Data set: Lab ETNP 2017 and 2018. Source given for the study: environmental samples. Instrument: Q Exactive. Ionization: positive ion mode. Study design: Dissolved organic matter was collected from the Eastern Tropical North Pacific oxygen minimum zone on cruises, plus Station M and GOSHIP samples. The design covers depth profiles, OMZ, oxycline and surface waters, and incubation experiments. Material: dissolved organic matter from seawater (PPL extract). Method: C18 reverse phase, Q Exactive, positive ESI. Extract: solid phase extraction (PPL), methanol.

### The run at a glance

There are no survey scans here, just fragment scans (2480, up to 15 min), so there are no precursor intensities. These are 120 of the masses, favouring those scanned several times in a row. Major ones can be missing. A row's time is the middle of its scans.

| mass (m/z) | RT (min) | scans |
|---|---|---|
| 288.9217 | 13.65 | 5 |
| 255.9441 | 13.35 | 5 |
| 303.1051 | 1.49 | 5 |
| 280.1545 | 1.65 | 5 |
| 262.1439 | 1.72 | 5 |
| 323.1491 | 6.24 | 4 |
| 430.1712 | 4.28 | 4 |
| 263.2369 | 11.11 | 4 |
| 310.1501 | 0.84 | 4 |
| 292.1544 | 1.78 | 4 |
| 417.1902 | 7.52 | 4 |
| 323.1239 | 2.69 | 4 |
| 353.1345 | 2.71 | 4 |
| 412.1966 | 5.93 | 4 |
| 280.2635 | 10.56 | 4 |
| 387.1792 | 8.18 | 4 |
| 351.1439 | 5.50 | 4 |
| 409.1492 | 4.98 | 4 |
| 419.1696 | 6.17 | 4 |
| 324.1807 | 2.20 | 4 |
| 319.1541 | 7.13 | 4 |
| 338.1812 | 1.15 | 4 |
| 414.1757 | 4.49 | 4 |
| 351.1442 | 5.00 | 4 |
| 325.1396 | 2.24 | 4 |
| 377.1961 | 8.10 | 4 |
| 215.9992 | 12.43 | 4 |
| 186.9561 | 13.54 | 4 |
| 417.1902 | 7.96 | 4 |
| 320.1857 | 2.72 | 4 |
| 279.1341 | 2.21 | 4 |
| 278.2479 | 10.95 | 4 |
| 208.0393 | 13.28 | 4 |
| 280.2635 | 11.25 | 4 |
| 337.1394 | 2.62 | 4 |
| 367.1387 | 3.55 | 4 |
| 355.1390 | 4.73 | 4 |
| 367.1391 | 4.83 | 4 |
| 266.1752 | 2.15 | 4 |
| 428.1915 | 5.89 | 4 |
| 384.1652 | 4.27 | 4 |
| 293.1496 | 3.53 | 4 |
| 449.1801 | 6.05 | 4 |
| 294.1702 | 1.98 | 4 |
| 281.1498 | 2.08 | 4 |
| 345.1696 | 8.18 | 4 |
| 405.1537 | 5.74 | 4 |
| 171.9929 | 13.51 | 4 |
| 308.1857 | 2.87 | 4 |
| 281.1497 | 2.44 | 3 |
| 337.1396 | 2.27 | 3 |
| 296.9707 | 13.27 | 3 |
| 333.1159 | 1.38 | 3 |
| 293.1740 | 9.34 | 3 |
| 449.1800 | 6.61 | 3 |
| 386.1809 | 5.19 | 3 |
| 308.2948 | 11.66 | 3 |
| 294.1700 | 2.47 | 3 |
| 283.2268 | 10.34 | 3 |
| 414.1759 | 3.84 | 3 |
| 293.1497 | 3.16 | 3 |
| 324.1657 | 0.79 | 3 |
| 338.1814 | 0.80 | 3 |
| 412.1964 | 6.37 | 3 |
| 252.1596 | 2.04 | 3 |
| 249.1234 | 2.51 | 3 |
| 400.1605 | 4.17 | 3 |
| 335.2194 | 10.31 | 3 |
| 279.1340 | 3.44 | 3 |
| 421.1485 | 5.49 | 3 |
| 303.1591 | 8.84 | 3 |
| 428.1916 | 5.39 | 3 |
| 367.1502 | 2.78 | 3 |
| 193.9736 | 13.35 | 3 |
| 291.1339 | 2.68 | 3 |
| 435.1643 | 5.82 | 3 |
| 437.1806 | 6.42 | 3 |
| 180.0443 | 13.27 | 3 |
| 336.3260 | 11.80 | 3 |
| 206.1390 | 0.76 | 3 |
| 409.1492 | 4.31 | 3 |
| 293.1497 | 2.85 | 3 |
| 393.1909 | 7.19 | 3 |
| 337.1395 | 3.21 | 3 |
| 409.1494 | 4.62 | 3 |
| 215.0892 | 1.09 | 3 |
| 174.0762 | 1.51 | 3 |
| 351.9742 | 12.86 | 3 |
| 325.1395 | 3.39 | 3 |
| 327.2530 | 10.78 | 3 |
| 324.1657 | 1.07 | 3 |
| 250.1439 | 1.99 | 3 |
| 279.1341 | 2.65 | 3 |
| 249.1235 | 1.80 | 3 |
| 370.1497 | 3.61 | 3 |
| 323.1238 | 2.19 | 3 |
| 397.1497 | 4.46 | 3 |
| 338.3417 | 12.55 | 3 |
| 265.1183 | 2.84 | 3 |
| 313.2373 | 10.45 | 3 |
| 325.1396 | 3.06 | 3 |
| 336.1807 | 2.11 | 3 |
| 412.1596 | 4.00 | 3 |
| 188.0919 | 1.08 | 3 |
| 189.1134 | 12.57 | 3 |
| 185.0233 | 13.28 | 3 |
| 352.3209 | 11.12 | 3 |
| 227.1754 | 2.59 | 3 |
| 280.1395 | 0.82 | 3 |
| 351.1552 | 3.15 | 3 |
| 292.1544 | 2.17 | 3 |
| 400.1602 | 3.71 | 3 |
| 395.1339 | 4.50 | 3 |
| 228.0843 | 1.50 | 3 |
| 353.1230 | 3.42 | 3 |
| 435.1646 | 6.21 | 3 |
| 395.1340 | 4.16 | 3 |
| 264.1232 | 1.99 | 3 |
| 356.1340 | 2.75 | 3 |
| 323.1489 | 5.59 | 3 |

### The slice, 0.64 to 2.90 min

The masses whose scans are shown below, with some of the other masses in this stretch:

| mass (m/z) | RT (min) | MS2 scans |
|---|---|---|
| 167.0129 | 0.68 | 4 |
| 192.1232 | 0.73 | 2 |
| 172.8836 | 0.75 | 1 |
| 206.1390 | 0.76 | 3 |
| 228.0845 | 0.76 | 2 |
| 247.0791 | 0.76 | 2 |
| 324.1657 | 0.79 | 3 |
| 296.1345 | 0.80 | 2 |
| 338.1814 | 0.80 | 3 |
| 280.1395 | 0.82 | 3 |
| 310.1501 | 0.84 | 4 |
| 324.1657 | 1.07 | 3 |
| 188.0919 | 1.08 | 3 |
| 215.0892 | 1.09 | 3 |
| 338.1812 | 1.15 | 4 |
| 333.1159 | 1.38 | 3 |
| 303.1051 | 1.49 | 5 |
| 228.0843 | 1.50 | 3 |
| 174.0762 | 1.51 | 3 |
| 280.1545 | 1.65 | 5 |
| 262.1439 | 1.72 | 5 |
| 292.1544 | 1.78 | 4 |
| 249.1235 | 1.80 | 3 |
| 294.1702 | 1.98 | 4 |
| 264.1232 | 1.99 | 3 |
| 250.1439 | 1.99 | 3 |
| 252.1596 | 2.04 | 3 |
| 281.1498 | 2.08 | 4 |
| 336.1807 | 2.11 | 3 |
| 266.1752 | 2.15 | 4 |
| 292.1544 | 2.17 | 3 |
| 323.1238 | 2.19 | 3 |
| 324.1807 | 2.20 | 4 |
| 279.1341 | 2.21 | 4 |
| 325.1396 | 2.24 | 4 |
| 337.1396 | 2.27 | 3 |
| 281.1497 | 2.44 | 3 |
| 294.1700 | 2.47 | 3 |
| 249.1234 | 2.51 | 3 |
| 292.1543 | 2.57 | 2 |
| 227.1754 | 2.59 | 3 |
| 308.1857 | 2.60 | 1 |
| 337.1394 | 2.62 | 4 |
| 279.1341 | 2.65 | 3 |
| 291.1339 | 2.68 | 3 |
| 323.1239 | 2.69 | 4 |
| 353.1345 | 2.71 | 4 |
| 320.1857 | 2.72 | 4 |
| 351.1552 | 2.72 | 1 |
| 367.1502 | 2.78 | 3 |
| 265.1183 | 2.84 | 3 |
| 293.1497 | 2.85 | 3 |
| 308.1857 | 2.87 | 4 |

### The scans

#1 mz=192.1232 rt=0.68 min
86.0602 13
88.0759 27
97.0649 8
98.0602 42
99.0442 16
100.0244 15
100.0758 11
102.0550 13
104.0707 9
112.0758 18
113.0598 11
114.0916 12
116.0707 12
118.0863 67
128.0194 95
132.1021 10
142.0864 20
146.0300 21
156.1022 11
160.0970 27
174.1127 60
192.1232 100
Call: Ion C8H18NO4+, likely [M+H]+ of C8H17NO4; structure open.
Fragment ions:
- m/z 86.0602 C4H8NO+
- m/z 88.0759 C4H10NO+
- m/z 97.0649 C6H9O+
- m/z 98.0602 C5H8NO+
- m/z 99.0442 C5H7O2+
- m/z 100.0758 C5H10NO+ loss of C3H8O3
- m/z 102.0550 C4H8NO2+ loss of C4H10O2
- m/z 104.0707 C4H10NO2+ loss of C4H8O2
- m/z 112.0758 C6H10NO+
- m/z 113.0598 C6H9O2+
- m/z 114.0916 C6H12NO+ loss of C2H6O3
- m/z 116.0707 C5H10NO2+ loss of C3H8O2
- m/z 118.0863 C5H12NO2+ loss of C3H6O2
- m/z 132.1021 C6H14NO2+ loss of C2H4O2
- m/z 142.0864 C7H12NO2+
- m/z 156.1022 C8H14NO2+ loss of 2 H2O
- m/z 160.0970 C7H14NO3+ loss of CH4O
- m/z 174.1127 C8H16NO3+ loss of H2O
- m/z 192.1232 C8H18NO4+ precursor

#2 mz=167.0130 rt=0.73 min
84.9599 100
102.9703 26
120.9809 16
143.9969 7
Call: Reads as inorganic or metal-containing ion.

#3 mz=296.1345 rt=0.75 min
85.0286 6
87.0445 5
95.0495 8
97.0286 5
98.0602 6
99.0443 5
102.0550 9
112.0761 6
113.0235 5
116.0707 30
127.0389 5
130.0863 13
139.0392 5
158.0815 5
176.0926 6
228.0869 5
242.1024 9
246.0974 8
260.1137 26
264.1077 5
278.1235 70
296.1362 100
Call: Mass differences fit H2O to 278.1235, 2 H2O to 260.1137, 3 H2O to 242.1024, C6H12O6 to 116.0707. Candidate ion formulas, none certain: C11H22NO8+ 0.88; C12H26NO3S2+ 0.08. If right, neutral C11H21NO8, [M+H]+. Under C11H22NO8+: assigned product ions: 278.1235 C11H20NO7+, 264.1077 C10H18NO7+, 260.1137 C11H18NO6+, 246.0974 C10H16NO6+, 242.1024 C11H16NO5+, 228.0869 C10H14NO5+, 176.0926 C7H14NO4+, 158.0815 C7H12NO3+, 139.0392 C7H7O3+, 130.0863 C6H12NO2+, 127.0389 C6H7O3+, 116.0707 C5H10NO2+, 113.0235 C5H5O3+, 112.0761 C6H10NO+, 102.0550 C4H8NO2+, 99.0443 C5H7O2+, 98.0602 C5H8NO+, 97.0286 C5H5O2+, 95.0495 C6H7O+, 87.0445 C4H7O2+, 85.0286 C4H5O2+. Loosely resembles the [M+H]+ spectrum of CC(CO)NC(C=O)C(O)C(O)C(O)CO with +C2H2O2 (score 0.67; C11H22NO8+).

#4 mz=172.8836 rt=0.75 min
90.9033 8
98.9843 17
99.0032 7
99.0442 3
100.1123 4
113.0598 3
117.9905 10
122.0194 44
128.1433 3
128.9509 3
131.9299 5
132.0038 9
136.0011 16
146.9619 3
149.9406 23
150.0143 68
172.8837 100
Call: Unassigned.

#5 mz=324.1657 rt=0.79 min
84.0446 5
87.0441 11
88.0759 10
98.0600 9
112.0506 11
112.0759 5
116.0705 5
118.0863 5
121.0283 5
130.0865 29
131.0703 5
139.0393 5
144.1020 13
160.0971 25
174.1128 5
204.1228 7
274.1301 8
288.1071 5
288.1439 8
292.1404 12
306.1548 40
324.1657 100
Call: Ion C13H26NO8+, likely [M+H]+ of C13H25NO8; structure open.
Fragment ions:
- m/z 84.0446 C4H6NO+
- m/z 87.0441 C4H7O2+
- m/z 88.0759 C4H10NO+
- m/z 98.0600 C5H8NO+
- m/z 112.0759 C6H10NO+
- m/z 116.0705 C5H10NO2+
- m/z 118.0863 C5H12NO2+
- m/z 121.0283 C7H5O2+
- m/z 130.0865 C6H12NO2+
- m/z 131.0703 C6H11O3+
- m/z 139.0393 C7H7O3+
- m/z 144.1020 C7H14NO2+
- m/z 160.0971 C7H14NO3+
- m/z 174.1128 C8H16NO3+
- m/z 204.1228 C9H18NO4+
- m/z 288.1439 C13H22NO6+ loss of 2 H2O
- m/z 306.1548 C13H24NO7+ loss of H2O
- m/z 324.1657 C13H26NO8+ precursor

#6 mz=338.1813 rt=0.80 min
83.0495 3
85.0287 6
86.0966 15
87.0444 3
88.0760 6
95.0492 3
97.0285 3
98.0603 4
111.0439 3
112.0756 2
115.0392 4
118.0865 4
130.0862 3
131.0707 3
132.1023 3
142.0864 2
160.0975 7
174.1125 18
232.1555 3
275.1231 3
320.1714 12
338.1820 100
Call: Ion C14H28NO8+, likely [M+H]+ of C14H27NO8; structure open.
Fragment ions:
- m/z 83.0495 C5H7O+
- m/z 85.0287 C4H5O2+
- m/z 86.0966 C5H12N+
- m/z 87.0444 C4H7O2+
- m/z 88.0760 C4H10NO+
- m/z 95.0492 C6H7O+
- m/z 97.0285 C5H5O2+
- m/z 98.0603 C5H8NO+
- m/z 111.0439 C6H7O2+
- m/z 112.0756 C6H10NO+
- m/z 115.0392 C5H7O3+
- m/z 118.0865 C5H12NO2+
- m/z 130.0862 C6H12NO2+
- m/z 131.0707 C6H11O3+
- m/z 132.1023 C6H14NO2+
- m/z 142.0864 C7H12NO2+
- m/z 160.0975 C7H14NO3+
- m/z 174.1125 C8H16NO3+
- m/z 320.1714 C14H26NO7+ loss of H2O
- m/z 338.1820 C14H28NO8+ precursor

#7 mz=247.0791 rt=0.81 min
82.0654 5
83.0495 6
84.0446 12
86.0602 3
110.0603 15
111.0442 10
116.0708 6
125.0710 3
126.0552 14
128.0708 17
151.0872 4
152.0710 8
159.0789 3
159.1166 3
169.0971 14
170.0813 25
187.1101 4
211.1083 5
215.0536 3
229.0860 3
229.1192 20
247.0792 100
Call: Best ion formula, uncertain: C8H16NaO7+. This scan alone may not settle the call.

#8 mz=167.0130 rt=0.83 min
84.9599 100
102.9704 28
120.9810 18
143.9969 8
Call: Reads as inorganic or metal-containing ion.

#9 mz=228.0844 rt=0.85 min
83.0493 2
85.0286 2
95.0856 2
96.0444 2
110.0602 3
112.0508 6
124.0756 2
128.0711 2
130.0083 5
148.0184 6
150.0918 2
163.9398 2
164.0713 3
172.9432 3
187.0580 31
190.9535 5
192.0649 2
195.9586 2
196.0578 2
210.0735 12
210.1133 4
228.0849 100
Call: Ion C8H15NNaO5+, likely [M+Na]+ of C8H15NO5; structure open. This scan alone may not settle the call.
Fragment ions:
- m/z 83.0493 C5H7O+
- m/z 85.0286 C4H5O2+
- m/z 95.0856 C7H11+
- m/z 96.0444 C5H6NO+
- m/z 110.0602 C6H8NO+
- m/z 124.0756 C7H10NO+
- m/z 128.0711 C6H10NO2+
- m/z 187.0580 C6H12NaO5+ loss of C2H3N
- m/z 196.0578 C7H11NNaO4+ loss of CH4O
- m/z 210.0735 C8H13NNaO4+ loss of H2O
- m/z 228.0849 C8H15NNaO5+ precursor

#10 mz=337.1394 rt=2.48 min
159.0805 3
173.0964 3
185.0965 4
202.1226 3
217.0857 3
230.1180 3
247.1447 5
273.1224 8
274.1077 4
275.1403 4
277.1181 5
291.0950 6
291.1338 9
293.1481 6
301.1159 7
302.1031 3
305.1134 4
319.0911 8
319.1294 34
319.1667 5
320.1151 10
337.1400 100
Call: Best ion formula, uncertain: C16H21N2O6+.
Fragment ions:
- m/z 159.0805 C11H11O+
- m/z 173.0964 C12H13O+
- m/z 185.0965 C13H13O+
- m/z 202.1226 C13H16NO+
- m/z 217.0857 C13H13O3+
- m/z 230.1180 C14H16NO2+
- m/z 247.1447 C14H19N2O2+ loss of C2H2O4
- m/z 274.1077 C15H16NO4+ loss of CH5NO2
- m/z 277.1181 C14H17N2O4+ loss of C2H4O2
- m/z 291.1338 C15H19N2O4+ loss of CH2O2
- m/z 302.1031 C16H16NO5+ loss of H2O + NH3
- m/z 305.1134 C15H17N2O5+ loss of CH4O
- m/z 319.1294 C16H19N2O5+ loss of H2O
- m/z 337.1400 C16H21N2O6+ precursor

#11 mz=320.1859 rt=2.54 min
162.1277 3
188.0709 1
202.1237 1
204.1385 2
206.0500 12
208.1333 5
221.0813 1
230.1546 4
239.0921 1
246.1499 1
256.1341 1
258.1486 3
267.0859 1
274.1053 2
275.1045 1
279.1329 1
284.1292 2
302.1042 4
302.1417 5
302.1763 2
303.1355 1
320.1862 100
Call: Composition C18H26NO4+; not identified further. This scan alone may not settle the call.

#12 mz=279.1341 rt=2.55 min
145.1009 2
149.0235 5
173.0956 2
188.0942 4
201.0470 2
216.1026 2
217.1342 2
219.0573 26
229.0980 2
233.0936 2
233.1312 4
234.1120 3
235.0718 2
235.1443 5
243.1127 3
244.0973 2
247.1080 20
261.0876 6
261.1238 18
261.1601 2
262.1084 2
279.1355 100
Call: Composition C14H19N2O4+; not identified further. This scan alone may not settle the call.
Fragment ions:
- m/z 145.1009 C11H13+
- m/z 149.0235 C8H5O3+
- m/z 173.0956 C12H13O+
- m/z 188.0942 C11H12N2O+•
- m/z 216.1026 C13H14NO2+ loss of CH5NO2
- m/z 217.1342 C13H17N2O+ loss of CH2O3
- m/z 229.0980 C13H13N2O2+
- m/z 234.1120 C13H16NO3+ loss of CH3NO
- m/z 235.0718 C11H11N2O4+ loss of C3H8
- m/z 235.1443 C13H19N2O2+ loss of CO2
- m/z 243.1127 C14H15N2O2+ loss of 2 H2O
- m/z 244.0973 C14H14NO3+ loss of H2O + NH3
- m/z 247.1080 C13H15N2O3+ loss of CH4O
- m/z 261.1238 C14H17N2O3+ loss of H2O
- m/z 262.1084 C14H16NO4+ loss of NH3
- m/z 279.1355 C14H19N2O4+ precursor

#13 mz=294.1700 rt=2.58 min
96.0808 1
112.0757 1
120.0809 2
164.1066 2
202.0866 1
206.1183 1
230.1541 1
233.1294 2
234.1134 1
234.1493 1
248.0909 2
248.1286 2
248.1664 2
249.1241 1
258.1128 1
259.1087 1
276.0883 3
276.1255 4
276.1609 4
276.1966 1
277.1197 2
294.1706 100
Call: Best ion formula, uncertain: C16H24NO4+.

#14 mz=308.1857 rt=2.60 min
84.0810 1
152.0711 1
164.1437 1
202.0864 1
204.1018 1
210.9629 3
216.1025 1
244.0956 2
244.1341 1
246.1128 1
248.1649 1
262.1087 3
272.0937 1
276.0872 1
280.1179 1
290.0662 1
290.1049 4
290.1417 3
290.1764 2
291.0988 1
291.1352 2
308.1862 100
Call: Best ion formula, uncertain: C17H26NO4+. This scan alone may not settle the call.

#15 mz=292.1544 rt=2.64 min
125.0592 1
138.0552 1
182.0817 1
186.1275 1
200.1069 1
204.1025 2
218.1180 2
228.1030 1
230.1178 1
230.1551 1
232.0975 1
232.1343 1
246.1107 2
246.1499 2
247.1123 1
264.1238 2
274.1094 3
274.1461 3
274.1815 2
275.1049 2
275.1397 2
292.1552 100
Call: Ion C16H22NO4+, likely [M+H]+ of C16H21NO4; structure open.
Chance of each structure for C16H21NO4 [M+H]+:
- 0.13 4-cyano-4-(3,4-dimethoxyphenyl)-5-methylhexanoic acid, COc1ccc(C(C#N)(CCC(=O)O)C(C)C)cc1OC
- 0.04 Cc1ccc2c(C(C)O)c(C)n(CCCO)c2c1C(=O)O
- 0.83 none of these
Fragment ions:
- m/z 125.0592 C7H9O2+
- m/z 138.0552 C7H8NO2+
- m/z 182.0817 C9H12NO3+
- m/z 186.1275 C13H16N+
- m/z 200.1069 C13H14NO+ loss of C3H8O3
- m/z 204.1025 C12H14NO2+ loss of C4H8O2
- m/z 218.1180 C13H16NO2+ loss of C3H6O2
- m/z 228.1030 C14H14NO2+
- m/z 230.1178 C14H16NO2+ loss of C2H6O2
- m/z 232.0975 C13H14NO3+ loss of C3H8O
- m/z 232.1343 C14H18NO2+ loss of C2H4O2
- m/z 246.1499 C15H20NO2+ loss of CH2O2
- m/z 264.1238 C14H18NO4+ loss of C2H4
- m/z 292.1552 C16H22NO4+ precursor

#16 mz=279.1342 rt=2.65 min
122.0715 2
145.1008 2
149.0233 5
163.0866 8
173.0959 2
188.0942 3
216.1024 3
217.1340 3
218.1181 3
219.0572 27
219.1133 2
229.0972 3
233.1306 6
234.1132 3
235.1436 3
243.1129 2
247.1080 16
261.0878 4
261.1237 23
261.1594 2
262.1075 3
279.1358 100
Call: Mass differences fit NH3 to 262.1075, H2O to 261.1237, CH4O to 247.1080, CH3NO to 234.1132. Fragments with one fitting formula: 145.1008 C11H13+, 122.0715 C6H8N3+.

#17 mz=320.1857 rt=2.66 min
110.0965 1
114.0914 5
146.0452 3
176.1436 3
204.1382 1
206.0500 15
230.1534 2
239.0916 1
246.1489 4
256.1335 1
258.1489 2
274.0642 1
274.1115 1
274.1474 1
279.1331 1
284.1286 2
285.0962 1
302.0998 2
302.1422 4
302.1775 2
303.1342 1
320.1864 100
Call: Best ion formula, uncertain: C18H26NO4+.

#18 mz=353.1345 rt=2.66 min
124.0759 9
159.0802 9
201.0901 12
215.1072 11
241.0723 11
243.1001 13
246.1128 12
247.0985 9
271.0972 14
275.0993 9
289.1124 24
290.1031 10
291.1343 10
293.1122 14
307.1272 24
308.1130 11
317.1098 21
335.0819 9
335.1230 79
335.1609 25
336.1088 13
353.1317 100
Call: Best ion formula, uncertain: C16H21N2O7+.
Fragment ions:
- m/z 124.0759 C7H10NO+
- m/z 159.0802 C11H11O+
- m/z 201.0901 C13H13O2+
- m/z 215.1072 C14H15O2+
- m/z 246.1128 C14H16NO3+
- m/z 275.0993 C11H17NO7+•
- m/z 290.1031 C15H16NO5+ loss of CH5NO2
- m/z 291.1343 C15H19N2O4+ loss of CH2O3
- m/z 308.1130 C15H18NO6+ loss of CH3NO
- m/z 335.1230 C16H19N2O6+ loss of H2O
- m/z 336.1088 C16H18NO7+ loss of NH3
- m/z 353.1317 C16H21N2O7+ precursor

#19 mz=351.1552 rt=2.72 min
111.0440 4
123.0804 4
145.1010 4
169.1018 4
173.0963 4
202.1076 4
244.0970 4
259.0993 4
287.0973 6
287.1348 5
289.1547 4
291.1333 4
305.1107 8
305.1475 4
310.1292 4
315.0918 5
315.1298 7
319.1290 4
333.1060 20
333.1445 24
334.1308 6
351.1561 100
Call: Ion C17H23N2O6+, likely [M+H]+ of C17H22N2O6; structure open. This scan alone may not settle the call.
Fragment ions:
- m/z 111.0440 C6H7O2+
- m/z 123.0804 C8H11O+
- m/z 145.1010 C11H13+
- m/z 169.1018 C13H13+
- m/z 173.0963 C12H13O+
- m/z 202.1076 C9H16NO4+
- m/z 244.0970 C14H14NO3+
- m/z 289.1547 C16H21N2O3+ loss of CH2O3
- m/z 291.1333 C15H19N2O4+ loss of C2H4O2
- m/z 310.1292 C15H20NO6+ loss of C2H3N
- m/z 319.1290 C16H19N2O5+ loss of CH4O
- m/z 333.1445 C17H21N2O5+ loss of H2O
- m/z 351.1561 C17H23N2O6+ precursor

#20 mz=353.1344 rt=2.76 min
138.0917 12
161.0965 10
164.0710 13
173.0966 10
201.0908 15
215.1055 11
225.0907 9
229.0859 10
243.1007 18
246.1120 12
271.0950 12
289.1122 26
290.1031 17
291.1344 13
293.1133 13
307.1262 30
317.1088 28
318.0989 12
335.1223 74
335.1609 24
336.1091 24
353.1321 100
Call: Mass differences fit NH3 to 336.1091, C2H4O2 to 293.1133. Fragments with one fitting formula: 138.0917 C8H12NO+.

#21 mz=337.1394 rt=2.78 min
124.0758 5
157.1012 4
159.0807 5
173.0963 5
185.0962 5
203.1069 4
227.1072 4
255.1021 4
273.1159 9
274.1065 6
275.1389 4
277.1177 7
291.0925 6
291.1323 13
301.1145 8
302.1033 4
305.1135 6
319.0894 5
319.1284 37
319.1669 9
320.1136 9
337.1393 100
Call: Best ion formula, uncertain: C16H21N2O6+.
Fragment ions:
- m/z 124.0758 C7H10NO+
- m/z 157.1012 C12H13+
- m/z 159.0807 C11H11O+
- m/z 173.0963 C12H13O+
- m/z 185.0962 C13H13O+
- m/z 203.1069 C13H15O2+
- m/z 227.1072 C15H15O2+
- m/z 275.1389 C15H19N2O3+ loss of CH2O3
- m/z 277.1177 C14H17N2O4+ loss of C2H4O2
- m/z 302.1033 C16H16NO5+ loss of H2O + NH3
- m/z 305.1135 C15H17N2O5+ loss of CH4O
- m/z 319.1284 C16H19N2O5+ loss of H2O
- m/z 320.1136 C16H18NO6+ loss of NH3
- m/z 337.1393 C16H21N2O6+ precursor

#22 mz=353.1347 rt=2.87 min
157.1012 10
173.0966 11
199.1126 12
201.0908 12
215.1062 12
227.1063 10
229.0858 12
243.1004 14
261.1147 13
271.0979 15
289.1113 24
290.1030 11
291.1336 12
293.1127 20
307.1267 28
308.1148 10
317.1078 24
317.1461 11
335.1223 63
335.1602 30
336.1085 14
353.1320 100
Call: Mass differences fit NH3 to 336.1085, C2H4O2 to 293.1127. Fragments with one fitting formula: 157.1012 C12H13+.

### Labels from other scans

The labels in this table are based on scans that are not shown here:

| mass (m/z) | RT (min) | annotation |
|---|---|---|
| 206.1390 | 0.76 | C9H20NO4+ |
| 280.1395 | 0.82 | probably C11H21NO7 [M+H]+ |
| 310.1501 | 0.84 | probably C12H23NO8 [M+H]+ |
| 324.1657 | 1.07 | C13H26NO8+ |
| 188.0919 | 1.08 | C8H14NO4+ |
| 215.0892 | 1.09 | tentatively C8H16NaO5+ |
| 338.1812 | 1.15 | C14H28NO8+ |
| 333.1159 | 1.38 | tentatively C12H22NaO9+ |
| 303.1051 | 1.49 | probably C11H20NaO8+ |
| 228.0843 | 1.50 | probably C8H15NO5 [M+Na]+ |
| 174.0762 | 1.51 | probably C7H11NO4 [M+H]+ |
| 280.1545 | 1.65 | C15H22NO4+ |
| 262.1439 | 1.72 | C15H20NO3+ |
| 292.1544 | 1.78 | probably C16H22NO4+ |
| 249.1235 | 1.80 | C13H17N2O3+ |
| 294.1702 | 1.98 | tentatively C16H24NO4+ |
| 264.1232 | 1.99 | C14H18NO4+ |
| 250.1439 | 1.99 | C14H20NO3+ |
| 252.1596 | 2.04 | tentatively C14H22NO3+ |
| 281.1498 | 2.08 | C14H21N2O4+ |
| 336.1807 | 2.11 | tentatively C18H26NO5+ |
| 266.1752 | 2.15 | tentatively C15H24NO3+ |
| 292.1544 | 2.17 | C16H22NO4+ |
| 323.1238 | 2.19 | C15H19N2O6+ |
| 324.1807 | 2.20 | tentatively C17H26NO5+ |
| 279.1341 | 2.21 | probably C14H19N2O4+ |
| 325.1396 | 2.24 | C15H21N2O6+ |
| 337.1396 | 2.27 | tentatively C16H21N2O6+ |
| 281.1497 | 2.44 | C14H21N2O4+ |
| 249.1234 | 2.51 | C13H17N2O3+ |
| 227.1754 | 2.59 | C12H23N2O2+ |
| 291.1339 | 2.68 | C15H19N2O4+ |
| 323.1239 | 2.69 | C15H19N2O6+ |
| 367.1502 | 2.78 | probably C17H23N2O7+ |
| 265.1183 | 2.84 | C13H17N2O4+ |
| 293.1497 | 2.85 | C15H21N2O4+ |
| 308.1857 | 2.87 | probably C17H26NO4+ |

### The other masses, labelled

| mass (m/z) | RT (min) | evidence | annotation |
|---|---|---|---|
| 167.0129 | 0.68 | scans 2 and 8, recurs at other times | probably an inorganic or metal-containing ion (perhaps background, or a peak's tail) |
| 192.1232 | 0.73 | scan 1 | probably C8H17NO4 [M+H]+ |
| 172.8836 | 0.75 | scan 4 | unknown |
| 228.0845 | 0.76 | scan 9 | probably C8H15NO5 [M+Na]+ |
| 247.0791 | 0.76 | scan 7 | tentatively C8H16NaO7+ |
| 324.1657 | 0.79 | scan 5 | probably C13H25NO8 [M+H]+ |
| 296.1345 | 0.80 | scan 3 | unknown |
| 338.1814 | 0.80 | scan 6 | probably C14H27NO8 [M+H]+ |
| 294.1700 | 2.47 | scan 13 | tentatively C16H24NO4+ |
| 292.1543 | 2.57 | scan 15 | probably C16H21NO4 [M+H]+ |
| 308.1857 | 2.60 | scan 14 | tentatively C17H26NO4+ |
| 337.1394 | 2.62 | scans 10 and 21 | tentatively C16H21N2O6+ |
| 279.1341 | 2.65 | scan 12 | probably C14H19N2O4+ |
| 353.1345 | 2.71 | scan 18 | tentatively C16H21N2O7+ |
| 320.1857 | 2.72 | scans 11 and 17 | probably C18H26NO4+ |
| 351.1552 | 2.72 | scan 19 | probably C17H22N2O6 [M+H]+ |